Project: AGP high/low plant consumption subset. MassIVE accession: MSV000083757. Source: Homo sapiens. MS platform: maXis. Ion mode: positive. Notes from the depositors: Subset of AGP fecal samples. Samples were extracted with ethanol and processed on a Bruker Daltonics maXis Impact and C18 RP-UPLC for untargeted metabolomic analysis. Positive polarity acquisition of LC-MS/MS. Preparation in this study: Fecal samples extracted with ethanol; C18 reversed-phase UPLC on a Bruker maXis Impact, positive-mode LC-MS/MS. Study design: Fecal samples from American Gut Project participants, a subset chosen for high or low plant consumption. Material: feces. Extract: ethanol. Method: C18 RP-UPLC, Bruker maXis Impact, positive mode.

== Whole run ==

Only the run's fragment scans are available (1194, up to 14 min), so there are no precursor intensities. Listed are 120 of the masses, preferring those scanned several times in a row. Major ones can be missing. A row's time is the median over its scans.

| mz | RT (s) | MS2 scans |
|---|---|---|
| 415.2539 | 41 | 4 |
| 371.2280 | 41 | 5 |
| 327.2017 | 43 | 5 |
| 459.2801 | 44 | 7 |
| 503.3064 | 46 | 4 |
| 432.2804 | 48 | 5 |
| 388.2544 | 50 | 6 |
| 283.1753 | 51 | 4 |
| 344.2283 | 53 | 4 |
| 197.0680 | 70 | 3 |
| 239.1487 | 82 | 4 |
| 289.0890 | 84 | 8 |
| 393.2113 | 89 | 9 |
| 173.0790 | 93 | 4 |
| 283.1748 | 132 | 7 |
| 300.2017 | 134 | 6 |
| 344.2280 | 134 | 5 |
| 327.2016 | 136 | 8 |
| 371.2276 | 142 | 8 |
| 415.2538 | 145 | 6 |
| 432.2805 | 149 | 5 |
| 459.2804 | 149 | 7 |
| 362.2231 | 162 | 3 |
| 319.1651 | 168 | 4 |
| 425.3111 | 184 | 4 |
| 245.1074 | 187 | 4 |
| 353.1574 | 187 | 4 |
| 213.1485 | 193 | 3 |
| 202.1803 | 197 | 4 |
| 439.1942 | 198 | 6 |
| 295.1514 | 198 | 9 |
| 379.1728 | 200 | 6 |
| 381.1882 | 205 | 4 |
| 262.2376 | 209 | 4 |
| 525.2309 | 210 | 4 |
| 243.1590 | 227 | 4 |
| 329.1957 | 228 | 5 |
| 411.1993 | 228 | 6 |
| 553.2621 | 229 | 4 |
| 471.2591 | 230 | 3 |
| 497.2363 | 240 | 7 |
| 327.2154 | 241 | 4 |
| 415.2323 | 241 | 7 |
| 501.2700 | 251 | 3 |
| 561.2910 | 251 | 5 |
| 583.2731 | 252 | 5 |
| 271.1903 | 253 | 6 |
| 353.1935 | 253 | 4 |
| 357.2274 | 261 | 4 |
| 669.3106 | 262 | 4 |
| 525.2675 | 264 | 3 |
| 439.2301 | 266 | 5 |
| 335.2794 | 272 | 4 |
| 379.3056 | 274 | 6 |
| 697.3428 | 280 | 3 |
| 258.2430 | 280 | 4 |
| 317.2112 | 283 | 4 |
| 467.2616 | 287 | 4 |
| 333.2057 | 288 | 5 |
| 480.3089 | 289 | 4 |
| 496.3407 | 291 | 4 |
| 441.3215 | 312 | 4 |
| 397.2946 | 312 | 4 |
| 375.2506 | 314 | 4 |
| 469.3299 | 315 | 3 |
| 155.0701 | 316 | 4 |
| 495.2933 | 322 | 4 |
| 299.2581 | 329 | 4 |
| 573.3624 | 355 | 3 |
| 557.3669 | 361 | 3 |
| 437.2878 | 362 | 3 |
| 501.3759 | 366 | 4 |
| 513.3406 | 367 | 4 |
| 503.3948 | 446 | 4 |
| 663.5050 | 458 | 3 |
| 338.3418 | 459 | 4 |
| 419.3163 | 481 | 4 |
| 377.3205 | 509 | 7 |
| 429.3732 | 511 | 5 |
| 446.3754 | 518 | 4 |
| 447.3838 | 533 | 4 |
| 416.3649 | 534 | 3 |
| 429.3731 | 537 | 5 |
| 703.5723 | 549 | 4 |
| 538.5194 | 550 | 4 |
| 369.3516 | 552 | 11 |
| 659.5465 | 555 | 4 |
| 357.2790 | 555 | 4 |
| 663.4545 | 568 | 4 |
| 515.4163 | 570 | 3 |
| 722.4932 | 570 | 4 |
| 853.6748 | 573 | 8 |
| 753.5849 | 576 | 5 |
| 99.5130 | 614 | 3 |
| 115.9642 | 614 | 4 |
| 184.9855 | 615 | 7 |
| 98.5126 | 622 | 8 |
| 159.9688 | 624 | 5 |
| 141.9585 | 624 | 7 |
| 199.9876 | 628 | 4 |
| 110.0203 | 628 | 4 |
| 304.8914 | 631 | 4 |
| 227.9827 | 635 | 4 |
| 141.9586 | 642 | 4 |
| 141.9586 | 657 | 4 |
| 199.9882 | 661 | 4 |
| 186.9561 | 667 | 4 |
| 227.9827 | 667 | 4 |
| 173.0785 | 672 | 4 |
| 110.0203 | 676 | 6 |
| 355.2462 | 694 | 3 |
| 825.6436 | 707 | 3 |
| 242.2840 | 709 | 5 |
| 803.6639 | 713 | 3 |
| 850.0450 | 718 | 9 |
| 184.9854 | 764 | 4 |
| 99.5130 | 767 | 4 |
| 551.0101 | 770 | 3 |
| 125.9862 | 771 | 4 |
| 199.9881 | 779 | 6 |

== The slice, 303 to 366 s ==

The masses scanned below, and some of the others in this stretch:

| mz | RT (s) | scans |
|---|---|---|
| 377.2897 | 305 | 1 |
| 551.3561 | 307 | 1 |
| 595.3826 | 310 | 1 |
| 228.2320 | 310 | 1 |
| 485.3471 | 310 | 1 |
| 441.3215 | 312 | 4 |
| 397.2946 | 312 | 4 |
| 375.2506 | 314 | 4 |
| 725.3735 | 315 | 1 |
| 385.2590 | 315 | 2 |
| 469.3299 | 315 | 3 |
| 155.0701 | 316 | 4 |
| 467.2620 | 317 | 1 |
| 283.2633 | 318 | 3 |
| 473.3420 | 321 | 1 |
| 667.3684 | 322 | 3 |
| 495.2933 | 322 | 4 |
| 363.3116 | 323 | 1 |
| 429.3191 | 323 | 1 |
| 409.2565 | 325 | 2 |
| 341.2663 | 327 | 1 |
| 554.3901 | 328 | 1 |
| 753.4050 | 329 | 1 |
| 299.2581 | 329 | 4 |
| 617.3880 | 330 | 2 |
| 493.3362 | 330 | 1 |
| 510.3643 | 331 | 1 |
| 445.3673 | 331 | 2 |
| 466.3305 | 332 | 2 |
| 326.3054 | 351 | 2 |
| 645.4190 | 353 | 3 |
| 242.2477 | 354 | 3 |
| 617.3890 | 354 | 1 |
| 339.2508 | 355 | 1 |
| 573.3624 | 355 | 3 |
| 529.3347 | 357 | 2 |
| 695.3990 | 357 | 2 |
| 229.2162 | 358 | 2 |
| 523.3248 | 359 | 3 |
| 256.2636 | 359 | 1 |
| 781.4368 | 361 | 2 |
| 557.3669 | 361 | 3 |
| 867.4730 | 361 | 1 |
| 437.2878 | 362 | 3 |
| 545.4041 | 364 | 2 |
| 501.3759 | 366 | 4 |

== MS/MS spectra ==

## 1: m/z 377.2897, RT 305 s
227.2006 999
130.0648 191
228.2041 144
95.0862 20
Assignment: Ion C20H41O6+, likely [M+H]+ of C20H40O6; structure open. Estimated probability 0.98.
Chance of each structure for C20H40O6 [M+H]+: 2-[2-[2-(2-hydroxyethoxy)ethoxy]ethoxy]ethyl dodecanoate, CCCCCCCCCCCC(=O)OCCOCCOCCOCCO, p=48%; something else, p=52%

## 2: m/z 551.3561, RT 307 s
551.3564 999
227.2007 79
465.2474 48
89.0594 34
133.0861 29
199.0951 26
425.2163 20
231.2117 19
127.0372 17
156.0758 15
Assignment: Fragments with one fitting formula: 133.0861 C6H13O3+, 89.0594 C4H9O2+. Commonly read as 133.0861 (polyethylene glycol unit), 89.0594 (polyethylene glycol unit), though other structures fit. Formula: undetermined. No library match.

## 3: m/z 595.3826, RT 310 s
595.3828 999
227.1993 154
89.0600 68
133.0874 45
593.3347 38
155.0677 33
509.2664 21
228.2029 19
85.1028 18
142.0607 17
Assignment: Ion formula probably C29H51N6O7+. The call may need more than this one scan. Estimated probability 0.64.

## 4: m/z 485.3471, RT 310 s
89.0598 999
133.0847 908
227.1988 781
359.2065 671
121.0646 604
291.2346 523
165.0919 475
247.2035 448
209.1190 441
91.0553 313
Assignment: Fragments with one fitting formula: 165.0919 C10H13O2+, 89.0598 C4H9O2+. Commonly read as 89.0598 (polyethylene glycol unit), though other structures fit. Formula: undetermined. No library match.

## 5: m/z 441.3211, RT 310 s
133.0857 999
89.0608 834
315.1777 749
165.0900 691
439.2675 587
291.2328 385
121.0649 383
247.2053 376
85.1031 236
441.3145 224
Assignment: Ion formula probably C25H45O6+. This scan alone may not settle the call.

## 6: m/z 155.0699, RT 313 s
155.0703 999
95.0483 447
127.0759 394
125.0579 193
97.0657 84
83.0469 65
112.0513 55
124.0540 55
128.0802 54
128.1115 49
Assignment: Mass differences fit CO to 127.0759, C2H4O2 to 95.0483. Fragments with one fitting formula: 127.0759 C7H11O2+, 97.0657 C6H9O+. Formula: undetermined. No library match.

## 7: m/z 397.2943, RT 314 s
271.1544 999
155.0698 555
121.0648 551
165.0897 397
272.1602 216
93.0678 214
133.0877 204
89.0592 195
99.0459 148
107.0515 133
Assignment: Ion C23H41O5+, likely [M+H]+ of C23H40O5; structure open. Estimated probability 0.75.

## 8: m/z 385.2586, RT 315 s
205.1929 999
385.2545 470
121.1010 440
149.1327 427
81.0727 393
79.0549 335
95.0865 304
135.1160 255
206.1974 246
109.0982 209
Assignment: Ion formula probably C21H37O6+. Much of the strong signal is not assigned to this ion.

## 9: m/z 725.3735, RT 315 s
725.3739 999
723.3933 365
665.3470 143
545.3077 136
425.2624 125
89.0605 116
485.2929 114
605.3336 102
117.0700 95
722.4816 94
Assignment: Fragments with one fitting formula: 117.0700 C9H9+, 89.0605 C4H9O2+. Commonly read as 89.0605 (polyethylene glycol unit), though other structures fit. Formula: undetermined. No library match.

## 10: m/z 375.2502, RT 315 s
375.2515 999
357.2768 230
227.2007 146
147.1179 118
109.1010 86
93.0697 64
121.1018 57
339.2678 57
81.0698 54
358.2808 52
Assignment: Fragments with one fitting formula: 121.1018 C9H13+, 109.1010 C8H13+, 93.0697 C7H9+, 81.0698 C6H9+. Formula: undetermined. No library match.

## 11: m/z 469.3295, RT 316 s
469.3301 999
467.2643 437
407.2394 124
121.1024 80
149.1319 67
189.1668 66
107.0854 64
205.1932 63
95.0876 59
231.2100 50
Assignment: Ion formula probably C30H45O4+. The call may need more than this one scan.

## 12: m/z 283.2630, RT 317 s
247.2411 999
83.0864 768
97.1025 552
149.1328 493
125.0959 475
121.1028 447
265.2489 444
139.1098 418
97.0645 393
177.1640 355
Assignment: Mass differences fit 2 H2O to 247.2411. Composition C18H35O2+; not identified further. Estimated probability 1.00.

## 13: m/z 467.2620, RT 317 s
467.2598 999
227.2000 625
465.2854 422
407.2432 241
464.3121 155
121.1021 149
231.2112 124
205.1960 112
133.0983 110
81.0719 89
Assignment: Ion formula probably C23H40NaO8+. Estimated probability 0.68.

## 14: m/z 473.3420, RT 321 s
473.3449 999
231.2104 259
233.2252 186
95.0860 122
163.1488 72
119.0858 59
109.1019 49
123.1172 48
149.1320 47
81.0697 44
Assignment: Fragments with one fitting formula: 163.1488 C12H19+, 123.1172 C9H15+, 119.0858 C9H11+, 109.1019 C8H13+, 95.0860 C7H11+. Formula: undetermined. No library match.

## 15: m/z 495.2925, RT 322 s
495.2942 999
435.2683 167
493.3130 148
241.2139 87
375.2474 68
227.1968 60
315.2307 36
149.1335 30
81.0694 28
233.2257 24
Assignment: Mass differences fit C6H12O6 to 315.2307. Ion formula probably C25H44NaO8+.

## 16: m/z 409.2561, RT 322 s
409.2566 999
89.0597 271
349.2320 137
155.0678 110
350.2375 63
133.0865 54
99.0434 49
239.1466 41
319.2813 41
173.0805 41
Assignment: Ion C21H38NaO6+, likely [M+Na]+ of C21H38O6; structure open. This scan alone may not settle the call. Estimated probability 0.77.

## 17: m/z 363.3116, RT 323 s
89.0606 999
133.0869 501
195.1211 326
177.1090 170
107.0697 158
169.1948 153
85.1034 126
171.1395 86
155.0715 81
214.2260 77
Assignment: Fragments with one fitting formula: 169.1948 C12H25+, 107.0697 C4H11O3+. Formula: undetermined. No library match.

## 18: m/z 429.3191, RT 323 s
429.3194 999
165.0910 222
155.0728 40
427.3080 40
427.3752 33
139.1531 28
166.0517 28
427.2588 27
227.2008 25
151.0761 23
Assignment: Fragments with one fitting formula: 151.0761 C9H11O2+. Formula: undetermined. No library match.

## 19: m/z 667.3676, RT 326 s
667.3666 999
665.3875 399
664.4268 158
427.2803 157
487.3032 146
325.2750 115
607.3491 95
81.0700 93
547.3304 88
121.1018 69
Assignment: Mass differences fit C2H4O2 to 607.3491, C6H12O6 to 487.3032. Fragments with one fitting formula: 121.1018 C9H13+, 81.0700 C6H9+. Formula: undetermined. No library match.

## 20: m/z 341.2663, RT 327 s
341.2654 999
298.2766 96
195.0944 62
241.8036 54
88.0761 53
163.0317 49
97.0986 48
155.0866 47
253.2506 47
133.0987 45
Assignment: Ion formula probably C18H38NaO4+. This ion alone may not settle the call.

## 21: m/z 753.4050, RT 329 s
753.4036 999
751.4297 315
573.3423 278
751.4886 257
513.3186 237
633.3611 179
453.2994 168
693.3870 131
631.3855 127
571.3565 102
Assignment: Mass differences fit C2H4O2 to 693.3870, C6H12O6 to 573.3423. Formula: undetermined. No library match.

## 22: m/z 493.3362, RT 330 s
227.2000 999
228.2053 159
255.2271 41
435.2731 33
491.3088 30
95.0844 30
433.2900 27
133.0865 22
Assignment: Ion C25H49O9+, likely [M+H]+ of C25H48O9; structure open. Estimated probability 0.88.
Chance of each structure for C25H48O9 [M+H]+: CCCCCCCCCCCC(=O)OCCOCCOCCOCCOCCOCCC(=O)O, p=34%; CCCCCCCCCCCC(=O)OCCOCCOCCOCCOCCOCC(=O)OC, p=15%; something else, p=51%

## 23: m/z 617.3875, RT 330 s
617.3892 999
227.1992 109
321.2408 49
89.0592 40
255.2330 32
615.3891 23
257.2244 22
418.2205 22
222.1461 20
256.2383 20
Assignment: Fragments with one fitting formula: 89.0592 C4H9O2+. Commonly read as 89.0592 (polyethylene glycol unit), though other structures fit. Formula: undetermined. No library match.

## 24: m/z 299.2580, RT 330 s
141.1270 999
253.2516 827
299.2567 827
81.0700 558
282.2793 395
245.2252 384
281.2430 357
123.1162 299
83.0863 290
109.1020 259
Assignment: Ion C18H35O3+, likely [M+H]+ of C18H34O3; structure open. Estimated probability 0.86.
Chance of each structure for C18H34O3 [M+H]+: 10-Oxooctadecanoic acid, CCCCCCCCC(=O)CCCCCCCCC(=O)O, p=26%; FA 18:1+1O, CCCCCCCCC1OC1CCCCCCCC(=O)O, p=5%; something else, p=69%

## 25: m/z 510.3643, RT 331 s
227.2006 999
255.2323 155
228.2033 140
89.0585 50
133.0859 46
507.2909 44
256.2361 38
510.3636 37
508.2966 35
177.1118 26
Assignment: Appears at about the same time as scan 22, and together they fit one molecule, C25H48O9, as [M+H]+ there and [M+NH4]+ here. The ion is then C25H52NO9+.
Chance of each structure for C25H48O9 [M+NH4]+: CCCCCCCCCCCC(=O)OCCOCCOCCOCCOCCOCC(=O)OC, p=42%; CCCCCCCCCCCC(=O)OCCOCCOCCOCCOCCOCCC(=O)O, p=12%; something else, p=46%

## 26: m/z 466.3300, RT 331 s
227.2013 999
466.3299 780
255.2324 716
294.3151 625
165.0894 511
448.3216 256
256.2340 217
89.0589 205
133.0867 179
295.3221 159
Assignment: Mass differences fit H2O to 448.3216. Ion C23H49NO6P+, likely [M+H]+ of C23H48NO6P; structure open. Estimated probability 0.80. Likely class: Glycerophospholipids.

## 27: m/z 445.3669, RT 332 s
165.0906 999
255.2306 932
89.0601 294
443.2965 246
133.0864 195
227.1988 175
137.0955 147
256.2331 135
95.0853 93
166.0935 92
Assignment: Ion formula probably C29H49O3+. Estimated probability 0.83.

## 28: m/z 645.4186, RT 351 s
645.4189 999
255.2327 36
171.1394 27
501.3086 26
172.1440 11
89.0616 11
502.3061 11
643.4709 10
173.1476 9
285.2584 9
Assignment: Composition C32H62NaO11+; not identified further. This scan alone may not settle the call.

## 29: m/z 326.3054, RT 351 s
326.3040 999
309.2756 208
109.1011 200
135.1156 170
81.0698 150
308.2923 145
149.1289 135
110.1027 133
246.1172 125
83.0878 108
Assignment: Composition C20H40NO2+; not identified further.

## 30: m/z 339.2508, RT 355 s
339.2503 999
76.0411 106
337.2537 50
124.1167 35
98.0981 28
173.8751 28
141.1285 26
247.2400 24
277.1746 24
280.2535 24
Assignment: Composition C18H36NaO4+; not identified further. This ion alone may not settle the call.

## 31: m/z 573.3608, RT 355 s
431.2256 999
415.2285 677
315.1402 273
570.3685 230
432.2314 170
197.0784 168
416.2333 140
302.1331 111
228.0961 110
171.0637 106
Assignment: Ion C28H54NaO10+, likely [M+Na]+ of C28H54O10; structure open. Estimated probability 0.84.
Chance of each structure for C28H54O10 [M+Na]+: CCCCCCCCC1OOC(CCCCCCCC(=O)OCCOCCOCCOCCOCCO)O1 (in silico), p=22%; something else, p=78%

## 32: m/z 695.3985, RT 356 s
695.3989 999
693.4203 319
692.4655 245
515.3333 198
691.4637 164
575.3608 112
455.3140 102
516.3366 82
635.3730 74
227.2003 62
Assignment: Formula: undetermined. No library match.

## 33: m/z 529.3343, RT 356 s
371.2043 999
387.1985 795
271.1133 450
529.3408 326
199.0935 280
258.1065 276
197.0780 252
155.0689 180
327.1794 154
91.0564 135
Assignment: Formula: undetermined. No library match.

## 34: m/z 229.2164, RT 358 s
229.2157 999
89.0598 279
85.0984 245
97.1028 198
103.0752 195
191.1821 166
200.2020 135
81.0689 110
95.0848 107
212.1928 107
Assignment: Composition C14H29O2+; not identified further.

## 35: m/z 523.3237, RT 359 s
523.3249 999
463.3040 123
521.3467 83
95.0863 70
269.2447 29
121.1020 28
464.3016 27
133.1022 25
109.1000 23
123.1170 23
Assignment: Mass differences fit C2H4O2 to 463.3040. Ion formula probably C27H48NaO8+. This scan alone may not settle the call. Estimated probability 0.76.
Chance of each structure for C27H48O8 [M+Na]+: 2,3-diacetyloxypropyl 12-acetyloxyoctadecanoate, CCCCCCC(CCCCCCCCCCC(=O)OCC(COC(C)=O)OC(C)=O)OC(C)=O, p=28%; something else, p=72%

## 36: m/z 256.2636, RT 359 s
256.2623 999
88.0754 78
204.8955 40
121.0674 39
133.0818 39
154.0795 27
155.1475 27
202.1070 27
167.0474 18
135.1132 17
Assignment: Fragments with one fitting formula: 88.0754 C4H10NO+. Formula: undetermined. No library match.

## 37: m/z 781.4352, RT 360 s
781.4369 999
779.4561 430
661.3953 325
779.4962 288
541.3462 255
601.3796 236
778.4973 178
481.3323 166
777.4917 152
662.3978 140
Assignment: Formula: undetermined. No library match.

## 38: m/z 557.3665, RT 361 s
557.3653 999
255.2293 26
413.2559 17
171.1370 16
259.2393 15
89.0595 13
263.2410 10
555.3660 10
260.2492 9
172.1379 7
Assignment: Composition C28H54NaO9+; not identified further. This scan alone may not settle the call.

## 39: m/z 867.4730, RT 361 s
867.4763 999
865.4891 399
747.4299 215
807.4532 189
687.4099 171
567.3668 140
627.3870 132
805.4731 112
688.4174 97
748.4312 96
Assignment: Mass differences fit C2H4O2 to 807.4532, C6H12O6 to 687.4099. Formula: undetermined. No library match.

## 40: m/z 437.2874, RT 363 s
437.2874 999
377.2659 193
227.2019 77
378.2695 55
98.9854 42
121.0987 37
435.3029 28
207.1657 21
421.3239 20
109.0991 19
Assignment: Composition C23H42NaO6+; not identified further. Estimated probability 0.90.

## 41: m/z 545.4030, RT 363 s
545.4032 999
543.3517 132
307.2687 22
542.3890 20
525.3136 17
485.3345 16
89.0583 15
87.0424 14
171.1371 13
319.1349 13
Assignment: Ion formula probably C28H58NaO8+. This ion alone may not settle the call.

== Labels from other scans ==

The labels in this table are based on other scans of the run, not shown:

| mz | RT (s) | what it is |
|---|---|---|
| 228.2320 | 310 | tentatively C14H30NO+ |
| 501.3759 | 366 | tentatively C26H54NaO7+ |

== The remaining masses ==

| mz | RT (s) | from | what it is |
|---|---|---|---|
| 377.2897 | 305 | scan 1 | probably C20H40O6 [M+H]+ |
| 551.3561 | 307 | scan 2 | unknown |
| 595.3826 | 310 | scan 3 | tentatively C29H51N6O7+ |
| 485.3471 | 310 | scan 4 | unknown |
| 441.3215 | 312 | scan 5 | tentatively C25H45O6+ |
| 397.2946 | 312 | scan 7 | probably C23H40O5 [M+H]+ |
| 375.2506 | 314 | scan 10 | unknown |
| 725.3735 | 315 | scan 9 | unknown |
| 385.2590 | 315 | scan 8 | tentatively C21H37O6+ (the spectrum may be mixed) |
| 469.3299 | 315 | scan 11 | tentatively C30H45O4+ |
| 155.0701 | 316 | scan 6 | unknown |
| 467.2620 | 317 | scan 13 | tentatively C23H40NaO8+ |
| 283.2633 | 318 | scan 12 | C18H35O2+ |
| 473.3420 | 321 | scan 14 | unknown |
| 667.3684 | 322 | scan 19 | unknown |
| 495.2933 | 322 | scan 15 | tentatively C25H44NaO8+ |
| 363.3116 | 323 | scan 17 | unknown |
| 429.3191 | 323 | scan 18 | unknown |
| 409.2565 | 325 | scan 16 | probably C21H38O6 [M+Na]+ |
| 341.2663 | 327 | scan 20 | tentatively C18H38NaO4+ |
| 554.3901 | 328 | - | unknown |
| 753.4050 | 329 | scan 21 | unknown |
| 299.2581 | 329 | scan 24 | probably C18H34O3 [M+H]+ |
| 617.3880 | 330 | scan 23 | unknown |
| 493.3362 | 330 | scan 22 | probably C25H48O9 [M+H]+ |
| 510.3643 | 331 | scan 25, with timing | probably [M+NH4]+ of the molecule that gives 493.3362 (C25H48O9) |
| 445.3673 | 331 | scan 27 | tentatively C29H49O3+ |
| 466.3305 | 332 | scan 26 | probably C23H48NO6P [M+H]+ |
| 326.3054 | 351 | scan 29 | probably C20H40NO2+ |
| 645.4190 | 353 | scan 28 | probably C32H62NaO11+ |
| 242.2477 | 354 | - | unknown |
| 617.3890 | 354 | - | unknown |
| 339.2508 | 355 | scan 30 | probably C18H36NaO4+ |
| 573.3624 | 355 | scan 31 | probably C28H54O10 [M+Na]+ |
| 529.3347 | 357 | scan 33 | unknown |
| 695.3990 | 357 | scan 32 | unknown |
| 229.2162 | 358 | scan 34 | probably C14H29O2+ |
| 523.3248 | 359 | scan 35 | tentatively C27H48NaO8+ |
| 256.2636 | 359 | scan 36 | unknown |
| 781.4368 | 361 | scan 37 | unknown |
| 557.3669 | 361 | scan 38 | probably C28H54NaO9+ |
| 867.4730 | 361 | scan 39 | unknown |
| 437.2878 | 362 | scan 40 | C23H42NaO6+ |
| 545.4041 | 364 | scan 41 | tentatively C28H58NaO8+ |

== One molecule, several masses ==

- At 330 s, 2 masses probably come from one molecule, C25H48O9: 493.3362 [M+H]+ and 510.3643 [M+NH4]+.